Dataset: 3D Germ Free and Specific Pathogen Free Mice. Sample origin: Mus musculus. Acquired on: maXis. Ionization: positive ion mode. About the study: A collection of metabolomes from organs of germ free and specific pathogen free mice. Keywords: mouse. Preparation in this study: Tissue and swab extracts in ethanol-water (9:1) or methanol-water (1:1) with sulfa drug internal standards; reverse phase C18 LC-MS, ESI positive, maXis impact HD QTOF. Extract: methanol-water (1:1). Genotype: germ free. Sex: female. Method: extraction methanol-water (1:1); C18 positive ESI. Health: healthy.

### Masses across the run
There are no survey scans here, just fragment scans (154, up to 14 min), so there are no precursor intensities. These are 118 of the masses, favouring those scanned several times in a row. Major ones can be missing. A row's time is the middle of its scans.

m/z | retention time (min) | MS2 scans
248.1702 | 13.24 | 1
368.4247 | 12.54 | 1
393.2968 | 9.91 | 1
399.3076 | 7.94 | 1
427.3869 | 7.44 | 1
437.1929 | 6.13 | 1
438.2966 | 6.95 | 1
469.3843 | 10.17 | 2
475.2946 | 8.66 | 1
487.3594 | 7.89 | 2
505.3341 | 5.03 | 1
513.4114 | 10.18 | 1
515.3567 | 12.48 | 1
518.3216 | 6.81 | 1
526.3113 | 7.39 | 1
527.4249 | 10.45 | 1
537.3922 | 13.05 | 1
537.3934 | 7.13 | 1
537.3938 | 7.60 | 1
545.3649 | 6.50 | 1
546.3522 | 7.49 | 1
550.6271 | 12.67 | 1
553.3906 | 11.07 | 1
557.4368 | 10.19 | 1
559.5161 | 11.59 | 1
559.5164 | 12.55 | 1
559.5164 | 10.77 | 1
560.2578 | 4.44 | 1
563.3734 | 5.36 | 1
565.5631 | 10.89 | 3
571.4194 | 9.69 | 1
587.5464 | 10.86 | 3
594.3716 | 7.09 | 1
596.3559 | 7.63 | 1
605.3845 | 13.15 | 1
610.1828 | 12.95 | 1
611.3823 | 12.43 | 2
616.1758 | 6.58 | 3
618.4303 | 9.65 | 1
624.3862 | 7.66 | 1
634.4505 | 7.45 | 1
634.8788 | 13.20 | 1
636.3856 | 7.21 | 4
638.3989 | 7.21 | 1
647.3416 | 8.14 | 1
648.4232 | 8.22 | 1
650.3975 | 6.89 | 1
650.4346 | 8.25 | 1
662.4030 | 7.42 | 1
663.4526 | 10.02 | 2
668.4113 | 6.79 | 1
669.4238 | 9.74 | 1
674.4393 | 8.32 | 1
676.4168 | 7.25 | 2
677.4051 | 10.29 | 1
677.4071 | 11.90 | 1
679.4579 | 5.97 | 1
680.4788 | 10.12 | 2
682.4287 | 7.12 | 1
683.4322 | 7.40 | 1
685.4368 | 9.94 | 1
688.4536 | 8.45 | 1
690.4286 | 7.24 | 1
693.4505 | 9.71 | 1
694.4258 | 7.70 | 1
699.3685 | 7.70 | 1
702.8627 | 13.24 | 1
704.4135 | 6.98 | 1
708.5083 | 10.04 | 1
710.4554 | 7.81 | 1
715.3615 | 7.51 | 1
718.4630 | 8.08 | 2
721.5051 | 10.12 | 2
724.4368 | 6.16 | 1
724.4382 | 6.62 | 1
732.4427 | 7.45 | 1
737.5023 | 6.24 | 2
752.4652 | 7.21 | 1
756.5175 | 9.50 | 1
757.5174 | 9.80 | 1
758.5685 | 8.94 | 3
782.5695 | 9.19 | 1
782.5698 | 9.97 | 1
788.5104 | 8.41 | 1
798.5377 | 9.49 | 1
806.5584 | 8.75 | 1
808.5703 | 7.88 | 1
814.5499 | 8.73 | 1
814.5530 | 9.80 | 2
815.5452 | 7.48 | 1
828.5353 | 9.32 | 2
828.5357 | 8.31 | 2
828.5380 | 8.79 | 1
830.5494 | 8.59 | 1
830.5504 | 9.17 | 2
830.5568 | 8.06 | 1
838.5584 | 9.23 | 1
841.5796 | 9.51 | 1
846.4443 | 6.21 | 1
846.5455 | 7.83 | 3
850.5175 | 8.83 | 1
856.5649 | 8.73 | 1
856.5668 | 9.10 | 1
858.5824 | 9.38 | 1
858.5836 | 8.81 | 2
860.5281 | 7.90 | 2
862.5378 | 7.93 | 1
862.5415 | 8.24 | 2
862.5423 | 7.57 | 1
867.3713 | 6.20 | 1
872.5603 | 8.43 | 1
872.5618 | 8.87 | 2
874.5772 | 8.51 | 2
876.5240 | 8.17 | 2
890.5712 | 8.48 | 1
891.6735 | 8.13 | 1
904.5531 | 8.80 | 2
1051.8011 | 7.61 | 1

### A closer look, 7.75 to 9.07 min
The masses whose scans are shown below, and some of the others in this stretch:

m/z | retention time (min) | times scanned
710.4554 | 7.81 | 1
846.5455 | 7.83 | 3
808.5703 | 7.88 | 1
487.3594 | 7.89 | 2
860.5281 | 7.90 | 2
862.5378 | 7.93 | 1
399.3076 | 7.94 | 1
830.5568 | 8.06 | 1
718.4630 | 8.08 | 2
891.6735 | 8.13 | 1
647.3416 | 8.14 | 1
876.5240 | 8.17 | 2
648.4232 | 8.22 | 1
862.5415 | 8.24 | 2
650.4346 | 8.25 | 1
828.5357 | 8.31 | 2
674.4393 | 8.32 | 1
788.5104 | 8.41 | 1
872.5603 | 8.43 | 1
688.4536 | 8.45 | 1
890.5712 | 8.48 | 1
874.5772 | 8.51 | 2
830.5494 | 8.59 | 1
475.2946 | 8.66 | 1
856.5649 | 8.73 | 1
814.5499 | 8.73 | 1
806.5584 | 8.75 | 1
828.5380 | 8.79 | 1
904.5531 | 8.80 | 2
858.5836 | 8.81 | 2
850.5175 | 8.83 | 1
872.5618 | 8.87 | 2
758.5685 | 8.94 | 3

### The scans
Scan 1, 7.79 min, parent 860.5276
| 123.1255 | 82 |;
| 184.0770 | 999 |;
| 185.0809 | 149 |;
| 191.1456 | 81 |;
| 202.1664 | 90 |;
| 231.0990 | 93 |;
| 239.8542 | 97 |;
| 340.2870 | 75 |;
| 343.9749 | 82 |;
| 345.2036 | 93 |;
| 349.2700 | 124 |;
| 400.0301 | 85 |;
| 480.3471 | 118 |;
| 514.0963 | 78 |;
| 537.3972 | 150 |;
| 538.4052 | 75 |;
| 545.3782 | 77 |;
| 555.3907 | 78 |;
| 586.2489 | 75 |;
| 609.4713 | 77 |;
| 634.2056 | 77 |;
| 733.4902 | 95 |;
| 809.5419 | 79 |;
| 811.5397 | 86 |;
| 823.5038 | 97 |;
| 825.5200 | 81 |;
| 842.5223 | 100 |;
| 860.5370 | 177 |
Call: Tentative composition C44H79NO13P+.

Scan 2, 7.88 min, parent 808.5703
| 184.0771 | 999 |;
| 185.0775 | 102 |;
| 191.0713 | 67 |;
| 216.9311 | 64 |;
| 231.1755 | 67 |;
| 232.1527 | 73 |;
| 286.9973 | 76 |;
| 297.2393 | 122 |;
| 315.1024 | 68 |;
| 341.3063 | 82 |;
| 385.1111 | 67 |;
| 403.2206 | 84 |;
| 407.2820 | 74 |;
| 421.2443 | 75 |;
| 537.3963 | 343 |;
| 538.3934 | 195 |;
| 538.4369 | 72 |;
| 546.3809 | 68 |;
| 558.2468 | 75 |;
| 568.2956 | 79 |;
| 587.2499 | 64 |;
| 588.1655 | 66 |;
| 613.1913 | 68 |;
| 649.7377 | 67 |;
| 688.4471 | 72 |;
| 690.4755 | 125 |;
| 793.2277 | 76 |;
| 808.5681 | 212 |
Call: Tentative composition C42H83NO11P+.

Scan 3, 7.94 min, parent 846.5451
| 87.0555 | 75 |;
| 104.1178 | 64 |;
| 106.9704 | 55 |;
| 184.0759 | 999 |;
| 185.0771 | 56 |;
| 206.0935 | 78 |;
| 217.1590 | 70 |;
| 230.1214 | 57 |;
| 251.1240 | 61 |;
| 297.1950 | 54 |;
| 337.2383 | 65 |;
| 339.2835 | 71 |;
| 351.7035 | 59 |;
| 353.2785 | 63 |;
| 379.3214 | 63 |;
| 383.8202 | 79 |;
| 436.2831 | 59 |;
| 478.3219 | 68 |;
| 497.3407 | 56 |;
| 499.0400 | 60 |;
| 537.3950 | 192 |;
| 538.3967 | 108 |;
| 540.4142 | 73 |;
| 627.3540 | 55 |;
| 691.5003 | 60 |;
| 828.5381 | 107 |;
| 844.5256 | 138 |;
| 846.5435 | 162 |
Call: Tentative composition C44H81NO12P+.
Peak formulas, by exact mass:
- 846.5435 = C44H81NO12P+ precursor
- 828.5381 = C44H79NO11P+
- 538.3967 = C27H56NO9+
- 537.3950 = C31H56NO4P+•
- 497.3407 = C28H50O5P+
- 379.3214 = C24H43O3+
- 337.2383 = C20H33O4+
- 217.1590 = C15H21O+
- 206.0935 = C8H17NO3P+

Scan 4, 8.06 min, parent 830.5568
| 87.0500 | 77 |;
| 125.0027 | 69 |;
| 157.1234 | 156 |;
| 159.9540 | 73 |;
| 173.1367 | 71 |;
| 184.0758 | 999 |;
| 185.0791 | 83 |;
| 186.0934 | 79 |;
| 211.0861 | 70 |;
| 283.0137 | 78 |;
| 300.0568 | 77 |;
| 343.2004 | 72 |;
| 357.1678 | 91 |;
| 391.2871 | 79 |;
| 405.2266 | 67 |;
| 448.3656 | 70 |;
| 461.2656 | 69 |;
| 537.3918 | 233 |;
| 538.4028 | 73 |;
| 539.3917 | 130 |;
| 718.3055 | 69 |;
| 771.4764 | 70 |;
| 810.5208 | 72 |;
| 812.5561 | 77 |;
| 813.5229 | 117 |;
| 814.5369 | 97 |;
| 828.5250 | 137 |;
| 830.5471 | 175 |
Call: Tentative composition C44H81NO11P+. This scan alone may not settle the call.
Peak formulas, by exact mass:
- 830.5471 = C44H81NO11P+ precursor
- 813.5229 = C44H78O11P+
- 771.4764 = C41H72O11P+
- 539.3917 = C31H55O7+
- 538.4028 = C31H57NO4P+
- 537.3918 = C28H58O7P+
- 461.2656 = C23H42O7P+
- 448.3656 = C24H50NO6+
- 283.0137 = C15H8O4P+

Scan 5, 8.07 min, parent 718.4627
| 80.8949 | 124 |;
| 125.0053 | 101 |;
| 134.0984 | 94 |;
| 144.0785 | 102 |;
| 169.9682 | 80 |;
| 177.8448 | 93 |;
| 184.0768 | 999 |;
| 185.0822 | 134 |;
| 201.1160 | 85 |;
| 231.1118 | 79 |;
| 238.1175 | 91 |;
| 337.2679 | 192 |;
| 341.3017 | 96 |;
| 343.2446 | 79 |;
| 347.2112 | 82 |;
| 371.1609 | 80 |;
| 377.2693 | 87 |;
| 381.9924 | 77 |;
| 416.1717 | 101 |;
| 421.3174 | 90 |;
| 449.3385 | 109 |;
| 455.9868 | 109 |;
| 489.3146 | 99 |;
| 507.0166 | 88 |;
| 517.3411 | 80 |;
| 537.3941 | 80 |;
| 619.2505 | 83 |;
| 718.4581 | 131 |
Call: Tentative composition C37H69NO10P+. This scan alone may not settle the call.

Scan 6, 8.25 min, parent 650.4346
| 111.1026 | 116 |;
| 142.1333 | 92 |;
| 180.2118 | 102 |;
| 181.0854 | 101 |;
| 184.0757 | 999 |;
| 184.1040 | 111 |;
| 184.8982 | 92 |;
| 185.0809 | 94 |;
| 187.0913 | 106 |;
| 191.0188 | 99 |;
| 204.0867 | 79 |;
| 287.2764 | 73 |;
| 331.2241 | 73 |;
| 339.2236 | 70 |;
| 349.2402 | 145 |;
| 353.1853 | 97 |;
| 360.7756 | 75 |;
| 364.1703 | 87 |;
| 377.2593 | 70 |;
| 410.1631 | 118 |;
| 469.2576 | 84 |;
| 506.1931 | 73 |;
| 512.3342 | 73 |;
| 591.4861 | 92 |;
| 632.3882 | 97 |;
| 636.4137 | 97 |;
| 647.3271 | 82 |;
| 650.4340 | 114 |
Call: C33H65NO9P+; most likely C33H64NO9P as [M+H]+. No structure assigned. This scan alone may not settle the call.
Peak formulas, by exact mass:
- 512.3342 = C24H51NO8P+
- 469.2576 = C21H42O9P+
- 349.2402 = C24H31NO+•
- 204.0867 = C8H14NO5+
- 181.0854 = C10H13O3+

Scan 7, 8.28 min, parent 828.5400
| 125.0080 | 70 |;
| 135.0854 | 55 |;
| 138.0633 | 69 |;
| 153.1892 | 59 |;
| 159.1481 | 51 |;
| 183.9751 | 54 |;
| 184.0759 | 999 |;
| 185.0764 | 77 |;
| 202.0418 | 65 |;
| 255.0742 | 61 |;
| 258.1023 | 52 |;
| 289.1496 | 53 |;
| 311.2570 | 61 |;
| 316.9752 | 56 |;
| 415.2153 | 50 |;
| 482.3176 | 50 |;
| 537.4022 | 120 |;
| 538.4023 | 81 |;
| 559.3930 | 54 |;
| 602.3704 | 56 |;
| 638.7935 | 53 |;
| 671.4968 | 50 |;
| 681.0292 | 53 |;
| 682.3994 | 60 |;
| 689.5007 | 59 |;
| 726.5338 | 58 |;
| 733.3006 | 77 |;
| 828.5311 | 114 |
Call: Tentative composition C44H79NO11P+. Class: Glycerophospholipids.
Peak formulas, by exact mass:
- 828.5311 = C44H79NO11P+ precursor
- 726.5338 = C44H72NO7+
- 689.5007 = C41H69O8+
- 559.3930 = C34H56O4P+
- 538.4023 = C31H57NO4P+
- 311.2570 = C19H35O3+

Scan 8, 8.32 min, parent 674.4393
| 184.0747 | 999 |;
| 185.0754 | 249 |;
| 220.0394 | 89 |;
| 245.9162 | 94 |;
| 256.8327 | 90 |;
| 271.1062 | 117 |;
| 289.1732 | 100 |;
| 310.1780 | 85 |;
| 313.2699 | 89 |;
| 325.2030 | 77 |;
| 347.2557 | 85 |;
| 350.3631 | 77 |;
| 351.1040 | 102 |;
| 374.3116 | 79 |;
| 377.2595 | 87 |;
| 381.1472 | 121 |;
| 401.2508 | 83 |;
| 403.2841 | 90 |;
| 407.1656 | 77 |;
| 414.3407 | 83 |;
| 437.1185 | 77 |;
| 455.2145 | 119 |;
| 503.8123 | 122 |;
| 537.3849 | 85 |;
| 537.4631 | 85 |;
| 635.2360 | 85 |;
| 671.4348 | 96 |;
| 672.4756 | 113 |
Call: Tentatively the lipid PS 29:1 (C35H66NO10P, [M+H-H2O]+).
Peak formulas, by exact mass:
- 403.2841 = C25H39O4+
- 310.1780 = C13H29NO5P+
- 271.1062 = C12H17NO6+•

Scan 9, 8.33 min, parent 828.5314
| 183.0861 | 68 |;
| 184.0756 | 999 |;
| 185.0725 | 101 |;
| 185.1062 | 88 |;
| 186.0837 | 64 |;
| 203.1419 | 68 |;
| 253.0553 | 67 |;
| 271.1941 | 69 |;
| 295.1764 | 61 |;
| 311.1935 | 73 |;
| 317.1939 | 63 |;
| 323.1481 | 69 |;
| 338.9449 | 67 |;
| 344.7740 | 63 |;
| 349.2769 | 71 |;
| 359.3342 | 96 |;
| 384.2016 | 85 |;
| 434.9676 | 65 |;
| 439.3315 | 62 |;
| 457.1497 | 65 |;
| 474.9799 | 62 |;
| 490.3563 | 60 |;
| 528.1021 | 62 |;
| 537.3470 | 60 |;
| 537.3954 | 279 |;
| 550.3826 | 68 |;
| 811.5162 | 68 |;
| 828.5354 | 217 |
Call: Tentative composition C44H79NO11P+. This scan alone may not settle the call.
Chance of each structure for C44H78NO11P [M+H]+:
- CCCCCC=CCC1C(=CC2OC2CCCC(=O)OC(COC(=O)CCCCCCCCCCCCCCC)COP(=O)([O-])OCC[N+](C)(C)C)C(=O)CC1O 0.27
- CCC=CCC(O)C=CC1C2CC(OO2)C1CC=CCCCC(=O)OC(COC(=O)CCCCCCCCCCCCCCC)COP(=O)([O-])OCC[N+](C)(C)C 0.03
- none of these 0.70
Peak formulas, by exact mass:
- 828.5354 = C44H79NO11P+ precursor
- 811.5162 = C44H76O11P+
- 537.3954 = C31H56NO4P+•
- 439.3315 = C26H48O3P+
- 384.2016 = C19H30NO7+
- 323.1481 = C17H23O6+
- 317.1939 = C16H29O6+
- 295.1764 = C13H27O7+
- 203.1419 = C14H19O+
- 183.0861 = C6H15O6+

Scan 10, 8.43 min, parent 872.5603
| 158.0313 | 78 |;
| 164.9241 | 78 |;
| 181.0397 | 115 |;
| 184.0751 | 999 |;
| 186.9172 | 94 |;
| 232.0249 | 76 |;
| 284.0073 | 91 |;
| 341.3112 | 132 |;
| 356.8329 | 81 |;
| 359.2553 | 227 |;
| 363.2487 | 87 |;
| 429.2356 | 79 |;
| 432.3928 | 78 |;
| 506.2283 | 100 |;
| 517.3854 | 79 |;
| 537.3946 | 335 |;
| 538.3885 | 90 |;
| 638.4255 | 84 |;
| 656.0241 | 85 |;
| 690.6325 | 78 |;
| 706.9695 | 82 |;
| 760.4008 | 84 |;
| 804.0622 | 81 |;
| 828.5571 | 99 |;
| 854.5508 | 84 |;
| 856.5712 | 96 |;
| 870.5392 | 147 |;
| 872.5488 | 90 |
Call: Tentative composition C46H83NO12P+. This scan alone may not settle the call.
Peak formulas, by exact mass:
- 854.5508 = C46H81NO11P+
- 638.4255 = C35H60NO9+
- 538.3885 = C27H57NO7P+
- 506.2283 = C23H39O10P+•
- 232.0249 = C11H6NO5+

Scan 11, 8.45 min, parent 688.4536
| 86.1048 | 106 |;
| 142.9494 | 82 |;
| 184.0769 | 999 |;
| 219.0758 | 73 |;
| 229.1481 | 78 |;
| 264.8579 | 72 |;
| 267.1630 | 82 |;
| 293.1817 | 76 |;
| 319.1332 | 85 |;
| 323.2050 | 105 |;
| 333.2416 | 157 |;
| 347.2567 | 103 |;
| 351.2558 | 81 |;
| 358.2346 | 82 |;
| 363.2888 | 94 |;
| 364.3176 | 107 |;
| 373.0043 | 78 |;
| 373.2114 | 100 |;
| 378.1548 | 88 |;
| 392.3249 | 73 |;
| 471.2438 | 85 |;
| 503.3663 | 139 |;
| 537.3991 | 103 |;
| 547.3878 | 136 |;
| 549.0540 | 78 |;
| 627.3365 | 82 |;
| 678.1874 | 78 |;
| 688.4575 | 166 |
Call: Tentative composition C36H67NO9P+.

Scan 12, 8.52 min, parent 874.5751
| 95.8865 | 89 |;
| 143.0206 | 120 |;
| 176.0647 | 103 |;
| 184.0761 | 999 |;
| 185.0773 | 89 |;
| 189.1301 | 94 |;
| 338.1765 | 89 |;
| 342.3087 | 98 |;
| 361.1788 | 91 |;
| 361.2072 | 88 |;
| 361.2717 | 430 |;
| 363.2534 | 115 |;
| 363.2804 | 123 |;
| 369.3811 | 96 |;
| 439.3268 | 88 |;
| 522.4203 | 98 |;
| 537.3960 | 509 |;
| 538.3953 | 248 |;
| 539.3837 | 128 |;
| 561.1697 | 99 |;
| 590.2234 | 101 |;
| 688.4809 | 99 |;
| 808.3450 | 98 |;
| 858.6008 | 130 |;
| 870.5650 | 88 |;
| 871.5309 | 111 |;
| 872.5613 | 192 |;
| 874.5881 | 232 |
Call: Tentative composition C46H85NO12P+. This scan alone may not settle the call.
Peak formulas, by exact mass:
- 874.5881 = C46H85NO12P+ precursor
- 539.3837 = C31H56O5P+
- 538.3953 = C27H56NO9+
- 537.3960 = C31H56NO4P+•
- 439.3268 = C22H47O8+
- 363.2534 = C22H35O4+
- 361.2717 = C23H37O3+
- 338.1765 = C21H24NO3+
- 143.0206 = C5H5NO4+•

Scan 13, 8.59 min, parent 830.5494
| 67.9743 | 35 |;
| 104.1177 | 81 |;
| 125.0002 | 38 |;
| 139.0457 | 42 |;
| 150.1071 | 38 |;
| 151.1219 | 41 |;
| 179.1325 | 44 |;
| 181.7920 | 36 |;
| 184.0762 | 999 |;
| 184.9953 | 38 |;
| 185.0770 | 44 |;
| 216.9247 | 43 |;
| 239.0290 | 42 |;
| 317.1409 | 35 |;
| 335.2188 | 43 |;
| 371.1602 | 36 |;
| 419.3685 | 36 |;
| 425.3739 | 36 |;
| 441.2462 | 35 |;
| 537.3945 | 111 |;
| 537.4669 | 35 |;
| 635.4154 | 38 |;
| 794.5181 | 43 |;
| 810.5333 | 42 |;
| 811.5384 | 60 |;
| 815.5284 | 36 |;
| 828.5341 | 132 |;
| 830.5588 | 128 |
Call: Tentative composition C44H81NO11P+.

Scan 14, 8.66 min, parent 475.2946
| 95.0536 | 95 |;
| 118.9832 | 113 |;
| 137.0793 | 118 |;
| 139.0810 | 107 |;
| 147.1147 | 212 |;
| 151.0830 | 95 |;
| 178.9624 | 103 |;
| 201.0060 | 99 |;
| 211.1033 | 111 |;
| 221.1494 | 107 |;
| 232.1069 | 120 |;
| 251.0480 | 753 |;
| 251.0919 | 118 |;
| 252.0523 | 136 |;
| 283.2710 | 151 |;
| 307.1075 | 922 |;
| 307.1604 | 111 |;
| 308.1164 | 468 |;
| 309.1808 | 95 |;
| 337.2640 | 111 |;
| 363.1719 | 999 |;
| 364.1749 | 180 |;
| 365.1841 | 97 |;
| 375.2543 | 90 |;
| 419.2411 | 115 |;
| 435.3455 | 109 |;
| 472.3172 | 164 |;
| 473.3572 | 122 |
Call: The ion is C28H44O4P+. This scan alone may not settle the call.

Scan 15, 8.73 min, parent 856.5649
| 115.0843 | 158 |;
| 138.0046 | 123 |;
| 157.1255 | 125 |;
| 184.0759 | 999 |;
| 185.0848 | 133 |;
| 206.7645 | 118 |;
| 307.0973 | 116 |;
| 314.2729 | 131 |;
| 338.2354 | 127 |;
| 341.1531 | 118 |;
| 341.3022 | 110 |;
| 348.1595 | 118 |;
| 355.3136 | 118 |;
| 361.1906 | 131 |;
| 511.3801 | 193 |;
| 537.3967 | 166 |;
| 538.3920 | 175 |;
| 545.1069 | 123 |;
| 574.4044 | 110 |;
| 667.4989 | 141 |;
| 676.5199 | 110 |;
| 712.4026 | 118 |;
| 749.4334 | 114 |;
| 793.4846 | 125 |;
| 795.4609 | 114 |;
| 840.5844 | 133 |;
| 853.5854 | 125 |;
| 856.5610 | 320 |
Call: Tentative composition C46H83NO11P+. This scan alone may not settle the call.

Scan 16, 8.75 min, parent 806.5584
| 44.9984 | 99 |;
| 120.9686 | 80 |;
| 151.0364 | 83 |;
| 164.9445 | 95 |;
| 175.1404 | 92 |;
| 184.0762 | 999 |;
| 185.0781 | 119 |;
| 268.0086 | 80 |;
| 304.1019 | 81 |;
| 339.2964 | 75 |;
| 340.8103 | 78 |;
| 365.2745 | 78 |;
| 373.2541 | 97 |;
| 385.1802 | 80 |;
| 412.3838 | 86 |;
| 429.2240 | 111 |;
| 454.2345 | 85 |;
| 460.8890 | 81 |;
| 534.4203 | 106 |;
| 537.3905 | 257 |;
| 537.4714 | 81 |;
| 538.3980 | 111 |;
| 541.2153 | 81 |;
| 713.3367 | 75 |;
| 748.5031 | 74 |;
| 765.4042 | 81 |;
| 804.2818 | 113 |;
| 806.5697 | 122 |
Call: Tentative composition C42H81NO11P+. This scan alone may not settle the call.
Peak formulas, by exact mass:
- 537.3905 = C28H58O7P+
- 534.4203 = C33H59O3P+•
- 429.2240 = C18H38O9P+
- 385.1802 = C26H25O3+
- 373.2541 = C27H33O+
- 304.1019 = C12H18NO8+
- 268.0086 = C10H6NO8+
- 120.9686 = C2H2O4P+

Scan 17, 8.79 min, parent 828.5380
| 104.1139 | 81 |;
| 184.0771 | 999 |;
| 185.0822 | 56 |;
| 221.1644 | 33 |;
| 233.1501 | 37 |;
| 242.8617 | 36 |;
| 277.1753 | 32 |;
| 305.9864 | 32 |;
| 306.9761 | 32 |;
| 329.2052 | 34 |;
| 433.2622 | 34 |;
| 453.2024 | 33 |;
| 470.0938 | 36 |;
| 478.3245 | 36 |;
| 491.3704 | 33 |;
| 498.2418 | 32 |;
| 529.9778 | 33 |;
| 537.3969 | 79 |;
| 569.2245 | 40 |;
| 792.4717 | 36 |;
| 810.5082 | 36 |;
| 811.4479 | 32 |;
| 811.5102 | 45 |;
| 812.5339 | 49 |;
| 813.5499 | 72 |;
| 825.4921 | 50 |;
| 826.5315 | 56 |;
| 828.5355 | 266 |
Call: Tentative composition C44H79NO11P+.

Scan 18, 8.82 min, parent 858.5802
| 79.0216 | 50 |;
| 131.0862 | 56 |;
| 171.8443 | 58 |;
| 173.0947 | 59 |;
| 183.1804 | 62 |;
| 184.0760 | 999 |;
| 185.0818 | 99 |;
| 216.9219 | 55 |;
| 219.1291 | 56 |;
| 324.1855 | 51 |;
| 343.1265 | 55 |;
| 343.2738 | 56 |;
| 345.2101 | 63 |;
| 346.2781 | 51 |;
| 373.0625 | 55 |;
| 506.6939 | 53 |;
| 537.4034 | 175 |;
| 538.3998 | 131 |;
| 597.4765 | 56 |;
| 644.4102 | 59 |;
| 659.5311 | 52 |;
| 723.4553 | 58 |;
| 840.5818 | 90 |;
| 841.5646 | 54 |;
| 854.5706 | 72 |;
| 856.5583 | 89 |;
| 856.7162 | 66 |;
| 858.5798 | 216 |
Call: Tentative composition C46H85NO11P+. This scan alone may not settle the call.
Peak formulas, by exact mass:
- 858.5798 = C46H85NO11P+ precursor
- 644.4102 = C30H63NO11P+
- 538.3998 = C31H57NO4P+
- 131.0862 = C10H11+

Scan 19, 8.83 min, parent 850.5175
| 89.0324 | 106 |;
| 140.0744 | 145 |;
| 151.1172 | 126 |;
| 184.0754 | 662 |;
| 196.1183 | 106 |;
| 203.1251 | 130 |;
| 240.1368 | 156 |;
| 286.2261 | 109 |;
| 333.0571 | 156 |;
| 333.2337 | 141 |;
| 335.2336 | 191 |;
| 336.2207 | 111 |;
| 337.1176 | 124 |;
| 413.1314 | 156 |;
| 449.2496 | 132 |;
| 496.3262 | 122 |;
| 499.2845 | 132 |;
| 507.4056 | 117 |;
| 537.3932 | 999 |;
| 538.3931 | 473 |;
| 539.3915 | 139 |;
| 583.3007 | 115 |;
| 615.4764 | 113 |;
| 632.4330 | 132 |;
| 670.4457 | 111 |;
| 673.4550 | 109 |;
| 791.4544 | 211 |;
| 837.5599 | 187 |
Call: Tentative composition C46H77NO11P+. This scan alone may not settle the call.
Peak formulas, by exact mass:
- 583.3007 = C30H48O9P+
- 539.3915 = C31H55O7+
- 507.4056 = C31H55O5+
- 496.3262 = C27H46NO7+
- 337.1176 = C16H19NO7+•
- 335.2336 = C17H36O4P+
- 333.0571 = C9H18O11P+
- 196.1183 = C7H18NO5+

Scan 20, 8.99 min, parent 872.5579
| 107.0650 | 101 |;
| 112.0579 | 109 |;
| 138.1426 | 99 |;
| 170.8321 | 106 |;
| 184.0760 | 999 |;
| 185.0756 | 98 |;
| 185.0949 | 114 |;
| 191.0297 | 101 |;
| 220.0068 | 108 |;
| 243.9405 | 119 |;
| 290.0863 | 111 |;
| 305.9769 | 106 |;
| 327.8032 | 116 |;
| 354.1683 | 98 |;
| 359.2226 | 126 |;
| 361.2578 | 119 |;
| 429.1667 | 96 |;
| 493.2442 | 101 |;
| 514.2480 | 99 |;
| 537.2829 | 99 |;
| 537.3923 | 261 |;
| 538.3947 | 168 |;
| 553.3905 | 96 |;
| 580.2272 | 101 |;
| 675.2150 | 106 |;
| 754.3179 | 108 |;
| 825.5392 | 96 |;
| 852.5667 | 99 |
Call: Tentative composition C46H83NO12P+. This scan alone may not settle the call.
Peak formulas, by exact mass:
- 538.3947 = C27H56NO9+
- 537.3923 = C28H58O7P+
- 537.2829 = C25H46O10P+
- 493.2442 = C26H37O9+
- 429.1667 = C20H30O8P+
- 361.2578 = C19H37O6+
- 359.2226 = C22H31O4+
- 305.9769 = C9H7O10P+•
- 290.0863 = C11H16NO8+

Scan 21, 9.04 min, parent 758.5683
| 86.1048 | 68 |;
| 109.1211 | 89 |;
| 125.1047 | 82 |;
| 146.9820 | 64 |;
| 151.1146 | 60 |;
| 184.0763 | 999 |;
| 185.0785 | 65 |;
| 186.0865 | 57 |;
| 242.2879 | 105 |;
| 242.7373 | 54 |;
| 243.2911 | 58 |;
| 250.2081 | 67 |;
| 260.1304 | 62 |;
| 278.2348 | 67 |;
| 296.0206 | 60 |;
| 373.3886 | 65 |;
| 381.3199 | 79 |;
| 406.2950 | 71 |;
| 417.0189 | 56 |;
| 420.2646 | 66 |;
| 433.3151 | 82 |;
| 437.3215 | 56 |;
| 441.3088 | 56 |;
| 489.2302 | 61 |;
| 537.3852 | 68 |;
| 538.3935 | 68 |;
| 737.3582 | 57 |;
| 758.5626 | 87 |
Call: [M+H]+ of PC 34:2, C42H80NO8P. This scan alone may not settle the call.
Peak formulas, by exact mass:
- 758.5626 = C42H81NO8P+ precursor
- 406.2950 = C24H40NO4+

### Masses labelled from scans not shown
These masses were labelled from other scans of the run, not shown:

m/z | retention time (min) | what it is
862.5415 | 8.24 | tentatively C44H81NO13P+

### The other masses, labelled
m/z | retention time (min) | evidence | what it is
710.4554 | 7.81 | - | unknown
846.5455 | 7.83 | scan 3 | tentatively C44H81NO12P+
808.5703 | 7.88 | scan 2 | tentatively C42H83NO11P+
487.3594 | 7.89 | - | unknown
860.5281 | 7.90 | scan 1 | tentatively C44H79NO13P+
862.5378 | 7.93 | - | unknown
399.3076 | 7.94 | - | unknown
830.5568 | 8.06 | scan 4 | tentatively C44H81NO11P+
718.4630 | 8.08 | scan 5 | tentatively C37H69NO10P+
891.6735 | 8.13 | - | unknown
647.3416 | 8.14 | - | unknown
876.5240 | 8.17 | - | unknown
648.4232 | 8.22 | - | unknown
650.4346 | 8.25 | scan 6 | probably C33H64NO9P [M+H]+
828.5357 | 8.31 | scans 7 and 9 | tentatively C44H79NO11P+
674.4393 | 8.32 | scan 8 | tentatively PS 29:1, C35H66NO10P [M+H-H2O]+
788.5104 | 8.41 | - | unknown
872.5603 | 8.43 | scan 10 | tentatively C46H83NO12P+
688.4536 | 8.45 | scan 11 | tentatively C36H67NO9P+
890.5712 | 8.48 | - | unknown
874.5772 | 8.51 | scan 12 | tentatively C46H85NO12P+
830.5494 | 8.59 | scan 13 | tentatively C44H81NO11P+
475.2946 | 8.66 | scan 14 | probably C28H44O4P+
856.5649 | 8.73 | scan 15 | tentatively C46H83NO11P+
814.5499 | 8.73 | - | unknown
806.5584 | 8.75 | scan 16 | tentatively C42H81NO11P+
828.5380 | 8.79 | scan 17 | tentatively C44H79NO11P+
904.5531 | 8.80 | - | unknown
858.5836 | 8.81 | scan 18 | tentatively C46H85NO11P+
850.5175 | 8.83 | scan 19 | tentatively C46H77NO11P+
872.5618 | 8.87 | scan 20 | tentatively C46H83NO12P+
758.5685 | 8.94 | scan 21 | likely PC 34:2, C42H80NO8P [M+H]+